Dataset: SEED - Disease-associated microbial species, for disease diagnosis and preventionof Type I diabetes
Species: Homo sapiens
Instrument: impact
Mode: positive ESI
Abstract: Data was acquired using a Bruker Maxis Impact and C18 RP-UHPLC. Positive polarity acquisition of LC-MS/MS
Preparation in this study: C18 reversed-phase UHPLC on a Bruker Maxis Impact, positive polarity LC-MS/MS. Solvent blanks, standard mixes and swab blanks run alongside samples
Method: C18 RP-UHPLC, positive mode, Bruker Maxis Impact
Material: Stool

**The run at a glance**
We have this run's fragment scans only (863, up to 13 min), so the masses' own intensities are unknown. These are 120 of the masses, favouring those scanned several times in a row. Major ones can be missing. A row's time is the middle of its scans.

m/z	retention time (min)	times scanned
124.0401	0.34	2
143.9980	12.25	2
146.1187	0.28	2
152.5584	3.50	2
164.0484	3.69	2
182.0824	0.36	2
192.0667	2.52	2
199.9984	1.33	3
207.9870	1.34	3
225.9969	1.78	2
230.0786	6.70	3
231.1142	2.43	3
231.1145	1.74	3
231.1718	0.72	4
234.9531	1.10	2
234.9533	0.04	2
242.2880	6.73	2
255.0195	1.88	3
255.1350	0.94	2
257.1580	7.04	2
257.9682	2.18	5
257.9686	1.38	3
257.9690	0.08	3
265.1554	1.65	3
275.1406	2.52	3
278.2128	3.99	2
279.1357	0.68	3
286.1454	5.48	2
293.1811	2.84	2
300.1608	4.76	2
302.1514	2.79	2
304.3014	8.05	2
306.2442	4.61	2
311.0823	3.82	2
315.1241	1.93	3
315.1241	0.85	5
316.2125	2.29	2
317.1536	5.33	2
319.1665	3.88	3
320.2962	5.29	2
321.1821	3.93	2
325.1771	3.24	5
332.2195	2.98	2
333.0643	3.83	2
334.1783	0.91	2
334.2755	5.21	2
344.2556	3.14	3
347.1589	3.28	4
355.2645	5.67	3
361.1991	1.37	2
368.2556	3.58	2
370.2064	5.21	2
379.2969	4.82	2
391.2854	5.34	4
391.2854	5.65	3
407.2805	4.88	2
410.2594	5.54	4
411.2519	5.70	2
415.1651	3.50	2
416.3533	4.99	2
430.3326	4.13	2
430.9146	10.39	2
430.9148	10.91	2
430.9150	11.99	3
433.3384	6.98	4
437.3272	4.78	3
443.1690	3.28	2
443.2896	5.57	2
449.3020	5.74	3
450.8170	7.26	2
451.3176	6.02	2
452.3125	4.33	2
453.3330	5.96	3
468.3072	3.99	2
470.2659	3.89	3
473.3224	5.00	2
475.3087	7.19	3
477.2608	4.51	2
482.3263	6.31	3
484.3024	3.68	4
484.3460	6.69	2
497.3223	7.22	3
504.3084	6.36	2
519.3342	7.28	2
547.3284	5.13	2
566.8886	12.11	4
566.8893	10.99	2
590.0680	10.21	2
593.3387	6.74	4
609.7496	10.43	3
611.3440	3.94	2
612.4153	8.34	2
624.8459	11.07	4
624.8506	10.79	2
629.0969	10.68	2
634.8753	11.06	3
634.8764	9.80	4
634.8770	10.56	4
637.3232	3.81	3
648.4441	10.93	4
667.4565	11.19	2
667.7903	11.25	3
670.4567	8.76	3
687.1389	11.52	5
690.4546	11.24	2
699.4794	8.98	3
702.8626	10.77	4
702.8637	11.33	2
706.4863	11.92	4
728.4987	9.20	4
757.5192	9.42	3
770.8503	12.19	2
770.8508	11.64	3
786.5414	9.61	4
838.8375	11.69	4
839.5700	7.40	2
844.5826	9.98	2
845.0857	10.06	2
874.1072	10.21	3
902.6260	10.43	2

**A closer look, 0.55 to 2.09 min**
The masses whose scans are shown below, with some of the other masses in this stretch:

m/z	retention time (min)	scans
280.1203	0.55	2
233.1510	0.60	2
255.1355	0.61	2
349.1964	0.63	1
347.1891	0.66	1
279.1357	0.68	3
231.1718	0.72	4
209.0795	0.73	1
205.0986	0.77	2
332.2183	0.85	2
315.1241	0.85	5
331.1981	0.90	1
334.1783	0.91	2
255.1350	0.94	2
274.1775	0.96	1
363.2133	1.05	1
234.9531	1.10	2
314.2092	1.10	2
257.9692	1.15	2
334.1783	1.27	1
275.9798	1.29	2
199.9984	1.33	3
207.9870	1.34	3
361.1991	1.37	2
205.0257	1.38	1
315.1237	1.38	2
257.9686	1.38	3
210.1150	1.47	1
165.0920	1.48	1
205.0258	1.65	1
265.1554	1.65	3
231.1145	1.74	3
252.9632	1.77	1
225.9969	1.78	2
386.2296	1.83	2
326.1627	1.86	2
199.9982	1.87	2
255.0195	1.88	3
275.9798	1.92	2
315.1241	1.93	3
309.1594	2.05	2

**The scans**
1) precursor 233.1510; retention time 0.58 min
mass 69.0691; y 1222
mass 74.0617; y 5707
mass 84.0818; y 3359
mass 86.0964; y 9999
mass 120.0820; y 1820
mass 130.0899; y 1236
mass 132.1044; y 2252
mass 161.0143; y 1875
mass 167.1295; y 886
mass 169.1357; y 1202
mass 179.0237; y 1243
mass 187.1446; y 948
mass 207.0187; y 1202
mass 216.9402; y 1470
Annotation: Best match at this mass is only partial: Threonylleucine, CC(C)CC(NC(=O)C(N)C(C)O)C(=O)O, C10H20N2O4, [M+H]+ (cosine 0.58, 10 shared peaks). Tentative formulas, best first: C10H21N2O4+, score 0.47. Precursor loses CH2O2 + H2O to 169.1357. Small ions: 169.1357 C9H17N2O+, 86.0964 C5H12N+, 84.0818 C5H10N+, 74.0617 C3H8NO+. Commonly read as 86.0964 (leucine or isoleucine immonium), 84.0818 (lysine or pipecolate immonium), though other structures fit.

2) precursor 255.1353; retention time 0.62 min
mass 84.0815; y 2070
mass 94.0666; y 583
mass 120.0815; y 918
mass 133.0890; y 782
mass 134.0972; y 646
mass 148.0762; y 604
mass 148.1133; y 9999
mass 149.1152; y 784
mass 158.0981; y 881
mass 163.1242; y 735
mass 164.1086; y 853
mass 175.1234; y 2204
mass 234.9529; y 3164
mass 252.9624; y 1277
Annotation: Tentative composition C12H19N2O4+. A better scan would help confirm this. Estimated probability 0.75.
Annotated peaks: m/z 84.0815 C5H10N+; m/z 94.0666 C6H8N+; m/z 120.0815 C8H10N+; m/z 134.0972 C9H12N+; m/z 148.0762 C9H10NO+; m/z 148.1133 C10H14N+; m/z 158.0981 C11H12N+; m/z 163.1242 C10H15N2+ (C2H4O4 lost); m/z 164.1086 C10H14NO+ (C2H5NO3 lost); m/z 175.1234 C11H15N2+ (CH4O4 lost)

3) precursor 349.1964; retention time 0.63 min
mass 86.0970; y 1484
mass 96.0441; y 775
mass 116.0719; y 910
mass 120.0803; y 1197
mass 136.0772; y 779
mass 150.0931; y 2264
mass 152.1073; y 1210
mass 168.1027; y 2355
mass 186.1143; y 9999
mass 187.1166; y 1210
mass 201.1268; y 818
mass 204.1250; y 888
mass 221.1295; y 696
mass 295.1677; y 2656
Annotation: Likely formula C15H28N2O7 ([M+H]+, ion C15H29N2O7+). Estimated probability 0.82.
Annotated peaks: m/z 86.0970 C5H12N+; m/z 96.0441 C5H6NO+; m/z 116.0719 C5H10NO2+; m/z 136.0772 C8H10NO+; m/z 150.0931 C9H12NO+; m/z 152.1073 C9H14NO+; m/z 168.1027 C9H14NO2+; m/z 186.1143 C9H16NO3+; m/z 204.1250 C9H18NO4+; m/z 221.1295 C12H17N2O2+; m/z 295.1677 C15H23N2O4+ (3 H2O lost)

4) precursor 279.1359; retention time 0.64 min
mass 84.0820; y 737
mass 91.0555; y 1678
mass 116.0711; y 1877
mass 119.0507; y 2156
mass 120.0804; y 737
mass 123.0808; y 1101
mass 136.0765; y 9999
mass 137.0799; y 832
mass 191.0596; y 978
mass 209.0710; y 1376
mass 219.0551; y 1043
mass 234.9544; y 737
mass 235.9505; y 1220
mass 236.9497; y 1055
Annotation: Tentative composition C14H19N2O4+. Estimated probability 0.67. Likely class: Carboxylic acids and derivatives.
Annotated peaks: m/z 84.0820 C5H10N+; m/z 91.0555 C7H7+; m/z 116.0711 C5H10NO2+; m/z 119.0507 C8H7O+; m/z 120.0804 C8H10N+; m/z 123.0808 C8H11O+; m/z 136.0765 C8H10NO+; m/z 209.0710 C13H9N2O+; m/z 219.0551 C11H9NO4+•

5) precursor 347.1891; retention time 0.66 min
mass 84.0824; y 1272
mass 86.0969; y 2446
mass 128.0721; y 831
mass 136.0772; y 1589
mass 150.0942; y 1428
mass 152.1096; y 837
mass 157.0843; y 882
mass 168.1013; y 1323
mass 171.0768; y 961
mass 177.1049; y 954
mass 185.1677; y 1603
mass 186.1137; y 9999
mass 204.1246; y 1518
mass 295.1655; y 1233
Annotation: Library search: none. Formula: undetermined. Small ions: 86.0969 C5H12N+, 84.0824 C5H10N+. Commonly read as 86.0969 (leucine or isoleucine immonium), though other structures fit.

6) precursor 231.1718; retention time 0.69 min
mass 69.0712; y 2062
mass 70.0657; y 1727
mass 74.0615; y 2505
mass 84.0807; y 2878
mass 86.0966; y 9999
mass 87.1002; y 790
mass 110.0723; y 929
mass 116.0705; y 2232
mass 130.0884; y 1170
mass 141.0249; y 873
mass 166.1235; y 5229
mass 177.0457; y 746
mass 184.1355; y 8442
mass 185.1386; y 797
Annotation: Likely formula C11H22N2O3 ([M+H]+, ion C11H23N2O3+). Estimated probability 0.83. Likely class: Carboxylic acids and derivatives. A better scan would help confirm this.
Candidates for C11H22N2O3 [M+H]+, with the chance of each: H-Ile-Val-OH, CCC(C)C(N)C(=O)NC(C(=O)O)C(C)C (0.09); Leucylvaline, CC(C)CC(N)C(=O)NC(C(=O)O)C(C)C (0.07); none of these (0.84)
Annotated peaks: m/z 69.0712 C5H9+; m/z 70.0657 C4H8N+; m/z 74.0615 C3H8NO+; m/z 84.0807 C5H10N+; m/z 86.0966 C5H12N+; m/z 116.0705 C5H10NO2+; m/z 130.0884 C6H12NO2+; m/z 166.1235 C10H16NO+; m/z 184.1355 C10H18NO2+ (CH5NO lost)

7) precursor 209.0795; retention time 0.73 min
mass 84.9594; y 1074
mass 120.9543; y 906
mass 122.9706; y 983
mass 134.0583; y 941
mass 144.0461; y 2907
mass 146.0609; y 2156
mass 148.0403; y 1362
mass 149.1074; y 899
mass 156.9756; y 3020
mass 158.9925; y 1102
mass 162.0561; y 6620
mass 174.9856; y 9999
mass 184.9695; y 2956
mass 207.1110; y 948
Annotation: Likely inorganic or metal-containing ion. A better scan would help confirm this. Estimated probability 0.76.

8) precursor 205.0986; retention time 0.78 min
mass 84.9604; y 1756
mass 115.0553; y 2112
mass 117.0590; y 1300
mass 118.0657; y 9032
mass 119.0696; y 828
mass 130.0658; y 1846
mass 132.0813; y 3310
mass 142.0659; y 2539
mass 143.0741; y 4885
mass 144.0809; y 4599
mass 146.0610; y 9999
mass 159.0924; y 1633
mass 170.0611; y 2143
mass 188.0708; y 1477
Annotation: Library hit: Tryptophan; C11H12N2O2; [M+H]+; NC(Cc1c[nH]c2ccccc12)C(=O)O. Compound class: Organoheterocyclic compounds > Indoles and derivatives.
Annotated peaks: m/z 115.0553 C9H7+ (C2H6N2O2 lost); m/z 117.0590 C8H7N+•; m/z 118.0657 C8H8N+ (*c1c[nH]c2ccccc12); m/z 130.0658 C9H8N+ indolylmethyl (quinolinium); m/z 132.0813 C9H10N+ (*Cc1c[nH]c2ccccc12); m/z 142.0659 C10H8N+ (CH5NO2 lost); m/z 143.0741 C10H9N+•; m/z 144.0809 C10H10N+ (CH3NO2 lost); m/z 146.0610 C9H8NO+ (C2H5NO lost); m/z 159.0924 C10H11N2+ tryptophan immonium; m/z 170.0611 C11H8NO+ (H2O + NH3 lost); m/z 188.0708 C11H10NO2+ (NH3 lost)

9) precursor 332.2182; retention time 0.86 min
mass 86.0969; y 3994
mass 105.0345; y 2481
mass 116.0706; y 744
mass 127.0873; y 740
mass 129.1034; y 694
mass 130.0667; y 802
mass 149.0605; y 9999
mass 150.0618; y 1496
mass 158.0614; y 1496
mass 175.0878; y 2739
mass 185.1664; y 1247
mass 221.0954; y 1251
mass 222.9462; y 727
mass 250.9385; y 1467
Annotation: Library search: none. Formula: undetermined. Small ions: 130.0667 C9H8N+, 116.0706 C5H10NO2+, 86.0969 C5H12N+. Commonly read as 86.0969 (leucine or isoleucine immonium), though other structures fit.

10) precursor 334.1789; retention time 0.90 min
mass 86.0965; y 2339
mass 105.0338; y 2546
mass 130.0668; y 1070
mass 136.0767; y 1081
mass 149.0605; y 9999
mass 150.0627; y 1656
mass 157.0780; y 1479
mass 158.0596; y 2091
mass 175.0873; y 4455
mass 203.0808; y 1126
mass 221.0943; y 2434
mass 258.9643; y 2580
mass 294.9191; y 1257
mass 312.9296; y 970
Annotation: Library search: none. Formula: undetermined. Small ions: 130.0668 C9H8N+, 86.0965 C5H12N+. Commonly read as 86.0965 (leucine or isoleucine immonium), though other structures fit.

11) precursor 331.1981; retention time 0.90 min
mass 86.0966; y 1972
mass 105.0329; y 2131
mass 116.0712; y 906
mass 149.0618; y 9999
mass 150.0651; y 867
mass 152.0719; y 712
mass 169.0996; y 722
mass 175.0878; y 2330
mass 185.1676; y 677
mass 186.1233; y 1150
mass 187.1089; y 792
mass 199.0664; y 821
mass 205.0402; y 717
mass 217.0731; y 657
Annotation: Tentative composition C14H27N4O5+. This spectrum alone may not be enough to confirm it. Estimated probability 0.55.
Annotated peaks: m/z 86.0966 C5H12N+; m/z 105.0329 C5H3N3+•; m/z 116.0712 C5H10NO2+; m/z 149.0618 C9H9O2+; m/z 152.0719 C8H10NO2+; m/z 169.0996 C8H13N2O2+; m/z 175.0878 C10H11N2O+; m/z 185.1676 C10H21N2O+; m/z 187.1089 C8H15N2O3+

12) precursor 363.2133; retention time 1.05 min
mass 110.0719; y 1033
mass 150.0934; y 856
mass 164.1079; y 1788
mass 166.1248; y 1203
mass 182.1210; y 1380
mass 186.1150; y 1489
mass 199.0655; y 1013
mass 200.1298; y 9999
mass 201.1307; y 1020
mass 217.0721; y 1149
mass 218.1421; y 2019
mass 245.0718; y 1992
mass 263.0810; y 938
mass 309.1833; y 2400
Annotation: Tentative composition C16H31N2O7+. Estimated probability 0.70.
Candidates for C16H30N2O7 [M+H]+, with the chance of each: CC(C)C(NC(=O)C(NCC1(O)OCCC(O)C1O)C(C)C)C(=O)O (in silico) (0.17); none of these (0.83)
Annotated peaks: m/z 150.0934 C9H12NO+; m/z 164.1079 C10H14NO+; m/z 166.1248 C10H16NO+; m/z 186.1150 C9H16NO3+; m/z 199.0655 C12H9NO2+•; m/z 200.1298 C10H18NO3+; m/z 217.0721 C9H13O6+; m/z 218.1421 C13H18N2O+•; m/z 309.1833 C16H25N2O4+ (3 H2O lost)

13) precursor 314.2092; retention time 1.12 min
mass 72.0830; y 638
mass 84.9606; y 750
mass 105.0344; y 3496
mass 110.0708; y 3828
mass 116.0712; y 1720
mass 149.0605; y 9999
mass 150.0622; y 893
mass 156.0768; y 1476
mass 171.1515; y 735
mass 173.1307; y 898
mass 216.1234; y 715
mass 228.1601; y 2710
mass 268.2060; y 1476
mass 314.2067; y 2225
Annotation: Composition C15H28N3O4+; not identified further. A better scan would help confirm this. Estimated probability 0.96.
Annotated peaks: m/z 105.0344 C7H5O+; m/z 110.0708 C5H8N3+; m/z 116.0712 C5H10NO2+; m/z 149.0605 C9H9O2+; m/z 156.0768 C6H10N3O2+; m/z 171.1515 C9H19N2O+; m/z 173.1307 C8H17N2O2+; m/z 216.1234 C10H18NO4+ (C5H10N2 lost); m/z 228.1601 C12H22NO3+ (C3H6N2O lost); m/z 268.2060 C14H26N3O2+ (CH2O2 lost); m/z 314.2067 precursor

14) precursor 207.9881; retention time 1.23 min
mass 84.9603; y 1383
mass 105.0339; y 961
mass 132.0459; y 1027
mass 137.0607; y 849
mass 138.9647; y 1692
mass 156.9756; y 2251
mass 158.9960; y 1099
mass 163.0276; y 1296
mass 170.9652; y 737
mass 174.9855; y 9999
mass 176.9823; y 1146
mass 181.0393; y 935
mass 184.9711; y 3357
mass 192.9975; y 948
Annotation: Likely inorganic or metal-containing ion. Estimated probability 0.80.

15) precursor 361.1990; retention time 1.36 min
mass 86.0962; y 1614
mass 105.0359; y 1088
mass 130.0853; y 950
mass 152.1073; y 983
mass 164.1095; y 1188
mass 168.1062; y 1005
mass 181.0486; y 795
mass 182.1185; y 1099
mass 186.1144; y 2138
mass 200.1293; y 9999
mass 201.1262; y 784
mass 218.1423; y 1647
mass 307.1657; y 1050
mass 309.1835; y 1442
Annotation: Composition C16H29N2O7+; not identified further. Estimated probability 0.93.
Annotated peaks: m/z 86.0962 C5H12N+; m/z 152.1073 C9H14NO+; m/z 182.1185 C10H16NO2+; m/z 186.1144 C9H16NO3+; m/z 200.1293 C10H18NO3+; m/z 201.1262 C9H17N2O3+; m/z 218.1423 C13H18N2O+•; m/z 307.1657 C16H23N2O4+ (3 H2O lost)

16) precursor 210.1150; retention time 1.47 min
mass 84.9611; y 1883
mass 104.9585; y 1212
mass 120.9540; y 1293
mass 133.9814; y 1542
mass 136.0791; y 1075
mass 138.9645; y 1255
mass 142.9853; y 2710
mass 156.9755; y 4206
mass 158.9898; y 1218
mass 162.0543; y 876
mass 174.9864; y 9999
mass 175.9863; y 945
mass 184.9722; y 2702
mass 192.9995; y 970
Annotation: Tentative composition C11H16NO3+. Some main peaks are unassigned, so the spectrum may be mixed.

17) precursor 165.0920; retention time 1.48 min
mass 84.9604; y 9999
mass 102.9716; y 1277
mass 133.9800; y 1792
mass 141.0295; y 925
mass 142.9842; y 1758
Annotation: Likely formula C10H12O2 ([M+H]+, ion C10H13O2+). Some main peaks are unassigned, so the spectrum may be mixed.

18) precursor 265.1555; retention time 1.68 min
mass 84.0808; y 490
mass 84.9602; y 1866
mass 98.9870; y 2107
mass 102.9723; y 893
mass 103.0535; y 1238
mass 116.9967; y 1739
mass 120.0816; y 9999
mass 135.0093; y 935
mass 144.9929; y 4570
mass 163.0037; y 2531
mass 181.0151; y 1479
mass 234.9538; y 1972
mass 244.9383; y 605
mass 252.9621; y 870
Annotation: Likely formula C14H20N2O3 ([M+H]+, ion C14H21N2O3+). Some main peaks are unassigned, so the spectrum may be mixed.

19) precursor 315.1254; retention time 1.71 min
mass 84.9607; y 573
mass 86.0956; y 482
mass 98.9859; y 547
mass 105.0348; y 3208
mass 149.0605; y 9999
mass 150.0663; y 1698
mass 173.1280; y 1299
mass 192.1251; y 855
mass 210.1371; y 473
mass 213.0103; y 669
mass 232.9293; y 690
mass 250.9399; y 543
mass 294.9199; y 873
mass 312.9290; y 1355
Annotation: [M+H]+ of C18H18O5; probably Diethylene glycol dibenzoate, O=C(OCCOCCOC(=O)c1ccccc1)c1ccccc1 or a near isomer. Estimated probability 0.83.
Candidates for C18H18O5 [M+H]+, with the chance of each: Diethylene glycol dibenzoate, O=C(OCCOCCOC(=O)c1ccccc1)c1ccccc1 (0.42); none of these (0.58)
Annotated peaks: m/z 105.0348 C7H5O+; m/z 149.0605 C9H9O2+

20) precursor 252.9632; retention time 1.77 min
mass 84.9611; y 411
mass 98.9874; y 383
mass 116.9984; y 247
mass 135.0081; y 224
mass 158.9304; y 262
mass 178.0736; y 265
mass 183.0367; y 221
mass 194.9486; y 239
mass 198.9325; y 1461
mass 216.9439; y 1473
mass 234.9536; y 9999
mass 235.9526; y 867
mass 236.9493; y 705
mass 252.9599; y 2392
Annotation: Likely inorganic or metal-containing ion. Estimated probability 0.80.

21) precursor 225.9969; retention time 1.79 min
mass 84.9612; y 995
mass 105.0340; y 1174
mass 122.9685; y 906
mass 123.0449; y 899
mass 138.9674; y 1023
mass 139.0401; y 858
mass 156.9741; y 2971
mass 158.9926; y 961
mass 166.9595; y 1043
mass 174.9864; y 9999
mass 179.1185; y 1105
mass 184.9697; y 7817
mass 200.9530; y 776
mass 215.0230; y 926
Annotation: Likely inorganic or metal-containing ion. Estimated probability 0.80.

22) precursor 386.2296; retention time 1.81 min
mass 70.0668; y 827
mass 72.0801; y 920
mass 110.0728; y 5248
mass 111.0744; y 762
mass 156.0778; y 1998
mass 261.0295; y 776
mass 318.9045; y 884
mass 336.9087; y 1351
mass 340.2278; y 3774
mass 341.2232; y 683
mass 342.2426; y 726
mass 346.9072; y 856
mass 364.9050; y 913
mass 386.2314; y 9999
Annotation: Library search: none. Tentative formulas, best first: C18H32N3O6+, score 0.54. Top candidate: [M+H]+ of C18H31N3O6. Under C18H32N3O6+: assigned product ions: 342.2426 C17H32N3O4+, 340.2278 C17H30N3O4+, 156.0778 C6H10N3O2+, 110.0728 C5H8N3+, 72.0801 C4H10N+, 70.0668 C4H8N+. Precursor loses CO2 to 342.2426.

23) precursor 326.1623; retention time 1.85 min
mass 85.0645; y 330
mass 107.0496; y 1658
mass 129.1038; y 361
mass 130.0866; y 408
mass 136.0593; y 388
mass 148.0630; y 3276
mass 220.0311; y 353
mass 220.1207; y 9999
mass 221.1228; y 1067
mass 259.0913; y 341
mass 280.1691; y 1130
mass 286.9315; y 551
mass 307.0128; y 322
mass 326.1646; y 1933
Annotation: Tentative composition C17H20N5O2+. Estimated probability 0.67.
Candidates for C17H19N5O2 [M+H]+, with the chance of each: 4-[[[9-(oxan-2-yl)purin-6-yl]amino]methyl]phenol, Oc1ccc(CNc2ncnc3c2ncn3C2CCCCO2)cc1 (0.43); 2-[[[9-(oxan-2-yl)purin-6-yl]amino]methyl]phenol, Oc1ccccc1CNc1ncnc2c1ncn2C1CCCCO1 (0.03); none of these (0.54)
Annotated peaks: m/z 107.0496 C7H7O+; m/z 130.0866 C6H12NO2+; m/z 148.0630 C6H6N5+; m/z 220.1207 C10H14N5O+; m/z 326.1646 precursor

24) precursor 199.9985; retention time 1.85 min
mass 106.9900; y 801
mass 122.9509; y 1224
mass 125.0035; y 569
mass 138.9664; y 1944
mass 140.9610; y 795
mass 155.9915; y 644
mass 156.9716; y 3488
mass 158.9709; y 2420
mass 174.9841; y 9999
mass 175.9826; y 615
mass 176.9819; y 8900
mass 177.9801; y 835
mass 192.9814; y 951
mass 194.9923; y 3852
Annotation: Likely inorganic or metal-containing ion. Estimated probability 0.80.

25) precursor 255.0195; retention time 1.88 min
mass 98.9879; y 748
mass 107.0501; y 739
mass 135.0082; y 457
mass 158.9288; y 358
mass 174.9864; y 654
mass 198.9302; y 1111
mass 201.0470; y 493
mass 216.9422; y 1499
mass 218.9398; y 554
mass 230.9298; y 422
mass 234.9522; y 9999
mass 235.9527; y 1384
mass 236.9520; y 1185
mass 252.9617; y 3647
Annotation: Likely inorganic or metal-containing ion. Estimated probability 0.80.

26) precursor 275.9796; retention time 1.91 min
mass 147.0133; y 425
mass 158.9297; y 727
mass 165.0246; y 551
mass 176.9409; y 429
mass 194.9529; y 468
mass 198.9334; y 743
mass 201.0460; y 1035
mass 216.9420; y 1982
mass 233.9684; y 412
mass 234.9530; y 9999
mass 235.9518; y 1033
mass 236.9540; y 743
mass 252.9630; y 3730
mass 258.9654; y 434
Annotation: Likely inorganic or metal-containing ion. Estimated probability 0.80.

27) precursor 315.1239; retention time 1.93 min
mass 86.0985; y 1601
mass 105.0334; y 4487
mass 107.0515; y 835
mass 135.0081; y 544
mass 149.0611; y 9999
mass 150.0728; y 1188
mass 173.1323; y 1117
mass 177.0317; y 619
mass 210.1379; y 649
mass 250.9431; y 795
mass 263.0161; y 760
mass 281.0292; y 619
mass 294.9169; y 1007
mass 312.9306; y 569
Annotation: Tentatively Diethylene glycol dibenzoate, O=C(OCCOCCOC(=O)c1ccccc1)c1ccccc1 (C18H18O5, [M+H]+). Estimated probability 0.64.
Candidates for C18H18O5 [M+H]+, with the chance of each: Diethylene glycol dibenzoate, O=C(OCCOCCOC(=O)c1ccccc1)c1ccccc1 (0.64); none of these (0.36)
Annotated peaks: m/z 105.0334 C7H5O+; m/z 149.0611 C9H9O2+

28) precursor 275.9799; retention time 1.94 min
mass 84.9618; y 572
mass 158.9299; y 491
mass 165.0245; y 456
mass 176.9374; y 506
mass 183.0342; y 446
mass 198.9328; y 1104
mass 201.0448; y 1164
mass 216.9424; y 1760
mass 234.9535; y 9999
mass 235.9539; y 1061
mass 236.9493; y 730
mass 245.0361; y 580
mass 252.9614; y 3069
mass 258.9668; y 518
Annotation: Likely inorganic or metal-containing ion. Estimated probability 0.80.

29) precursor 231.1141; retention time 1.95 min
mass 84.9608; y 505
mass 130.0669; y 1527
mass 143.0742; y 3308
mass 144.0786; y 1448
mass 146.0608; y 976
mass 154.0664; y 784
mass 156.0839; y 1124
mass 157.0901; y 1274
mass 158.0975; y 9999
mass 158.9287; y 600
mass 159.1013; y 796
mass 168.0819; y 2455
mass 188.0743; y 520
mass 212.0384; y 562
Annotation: Putatively Tetrahydroharman-3-carboxylic acid (C13H14N2O2, [M+H]+): N1C(C(=O)O)Cc2c([nH]c3ccccc23)C1C. Class: Harmala alkaloids.
Annotated peaks: m/z 130.0669 C9H8N+ indolylmethyl (quinolinium); m/z 143.0742 C10H9N+•; m/z 146.0608 C9H8NO+ (C4H7NO lost); m/z 154.0664 C11H8N+ (C2H7NO2 lost); m/z 157.0901 C11H11N+•; m/z 158.0975 C11H12N+ (C2H3NO2 lost); m/z 168.0819 C12H10N+ (CH5NO2 lost)

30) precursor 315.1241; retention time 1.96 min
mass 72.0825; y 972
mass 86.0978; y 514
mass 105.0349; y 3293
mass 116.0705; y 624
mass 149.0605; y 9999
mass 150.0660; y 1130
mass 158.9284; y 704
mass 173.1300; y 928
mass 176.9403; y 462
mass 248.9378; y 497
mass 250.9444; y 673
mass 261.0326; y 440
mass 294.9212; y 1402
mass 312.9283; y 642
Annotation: Tentatively Diethylene glycol dibenzoate, O=C(OCCOCCOC(=O)c1ccccc1)c1ccccc1 (C18H18O5, [M+H]+). A better scan would help confirm this. Estimated probability 0.59.
Candidates for C18H18O5 [M+H]+, with the chance of each: Diethylene glycol dibenzoate, O=C(OCCOCCOC(=O)c1ccccc1)c1ccccc1 (0.59); none of these (0.41)
Annotated peaks: m/z 105.0349 C7H5O+; m/z 149.0605 C9H9O2+

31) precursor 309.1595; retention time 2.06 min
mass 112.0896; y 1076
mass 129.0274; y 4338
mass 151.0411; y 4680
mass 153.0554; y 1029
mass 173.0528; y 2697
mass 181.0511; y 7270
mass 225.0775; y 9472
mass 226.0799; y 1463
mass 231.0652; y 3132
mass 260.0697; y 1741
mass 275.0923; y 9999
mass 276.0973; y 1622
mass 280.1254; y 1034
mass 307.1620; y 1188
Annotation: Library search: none. Formula: undetermined.

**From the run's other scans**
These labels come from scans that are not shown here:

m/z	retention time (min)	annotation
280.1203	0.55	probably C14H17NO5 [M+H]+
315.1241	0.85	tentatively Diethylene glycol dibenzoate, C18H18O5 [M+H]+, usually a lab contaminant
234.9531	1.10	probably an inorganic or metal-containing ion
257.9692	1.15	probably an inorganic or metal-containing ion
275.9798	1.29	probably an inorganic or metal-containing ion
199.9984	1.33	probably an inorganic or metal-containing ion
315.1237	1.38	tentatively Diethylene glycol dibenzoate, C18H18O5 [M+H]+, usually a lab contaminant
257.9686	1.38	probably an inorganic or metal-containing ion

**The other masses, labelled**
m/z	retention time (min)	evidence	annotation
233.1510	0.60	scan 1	not assigned
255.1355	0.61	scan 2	tentatively C12H19N2O4+
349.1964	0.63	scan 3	probably C15H28N2O7 [M+H]+
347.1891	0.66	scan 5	not assigned
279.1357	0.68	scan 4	tentatively C14H19N2O4+
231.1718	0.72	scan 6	probably C11H22N2O3 [M+H]+
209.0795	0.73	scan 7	probably an inorganic or metal-containing ion
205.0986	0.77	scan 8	putatively Tryptophan, C11H12N2O2 [M+H]+
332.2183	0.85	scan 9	not assigned
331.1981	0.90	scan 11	tentatively C14H27N4O5+
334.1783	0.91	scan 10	not assigned
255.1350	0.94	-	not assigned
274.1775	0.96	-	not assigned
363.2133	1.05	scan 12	tentatively C16H31N2O7+
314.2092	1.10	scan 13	probably C15H28N3O4+
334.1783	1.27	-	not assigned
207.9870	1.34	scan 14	probably an inorganic or metal-containing ion
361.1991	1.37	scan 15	C16H29N2O7+
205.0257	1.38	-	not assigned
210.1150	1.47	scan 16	tentatively C11H16NO3+ (the spectrum may be mixed)
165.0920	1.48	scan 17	probably C10H12O2 [M+H]+ (the spectrum may be mixed)
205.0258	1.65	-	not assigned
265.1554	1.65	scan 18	probably C14H20N2O3 [M+H]+ (the spectrum may be mixed)
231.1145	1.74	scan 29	putatively Tetrahydroharman-3-carboxylic acid, C13H14N2O2 [M+H]+
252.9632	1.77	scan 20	probably an inorganic or metal-containing ion
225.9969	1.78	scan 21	probably an inorganic or metal-containing ion
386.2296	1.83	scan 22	not assigned
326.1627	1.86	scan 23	tentatively C17H20N5O2+
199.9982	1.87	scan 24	probably an inorganic or metal-containing ion
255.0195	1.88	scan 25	probably an inorganic or metal-containing ion
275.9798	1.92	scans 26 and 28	probably an inorganic or metal-containing ion
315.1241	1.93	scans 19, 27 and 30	likely Diethylene glycol dibenzoate or an isomer, C18H18O5 [M+H]+, usually a lab contaminant
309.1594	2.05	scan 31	not assigned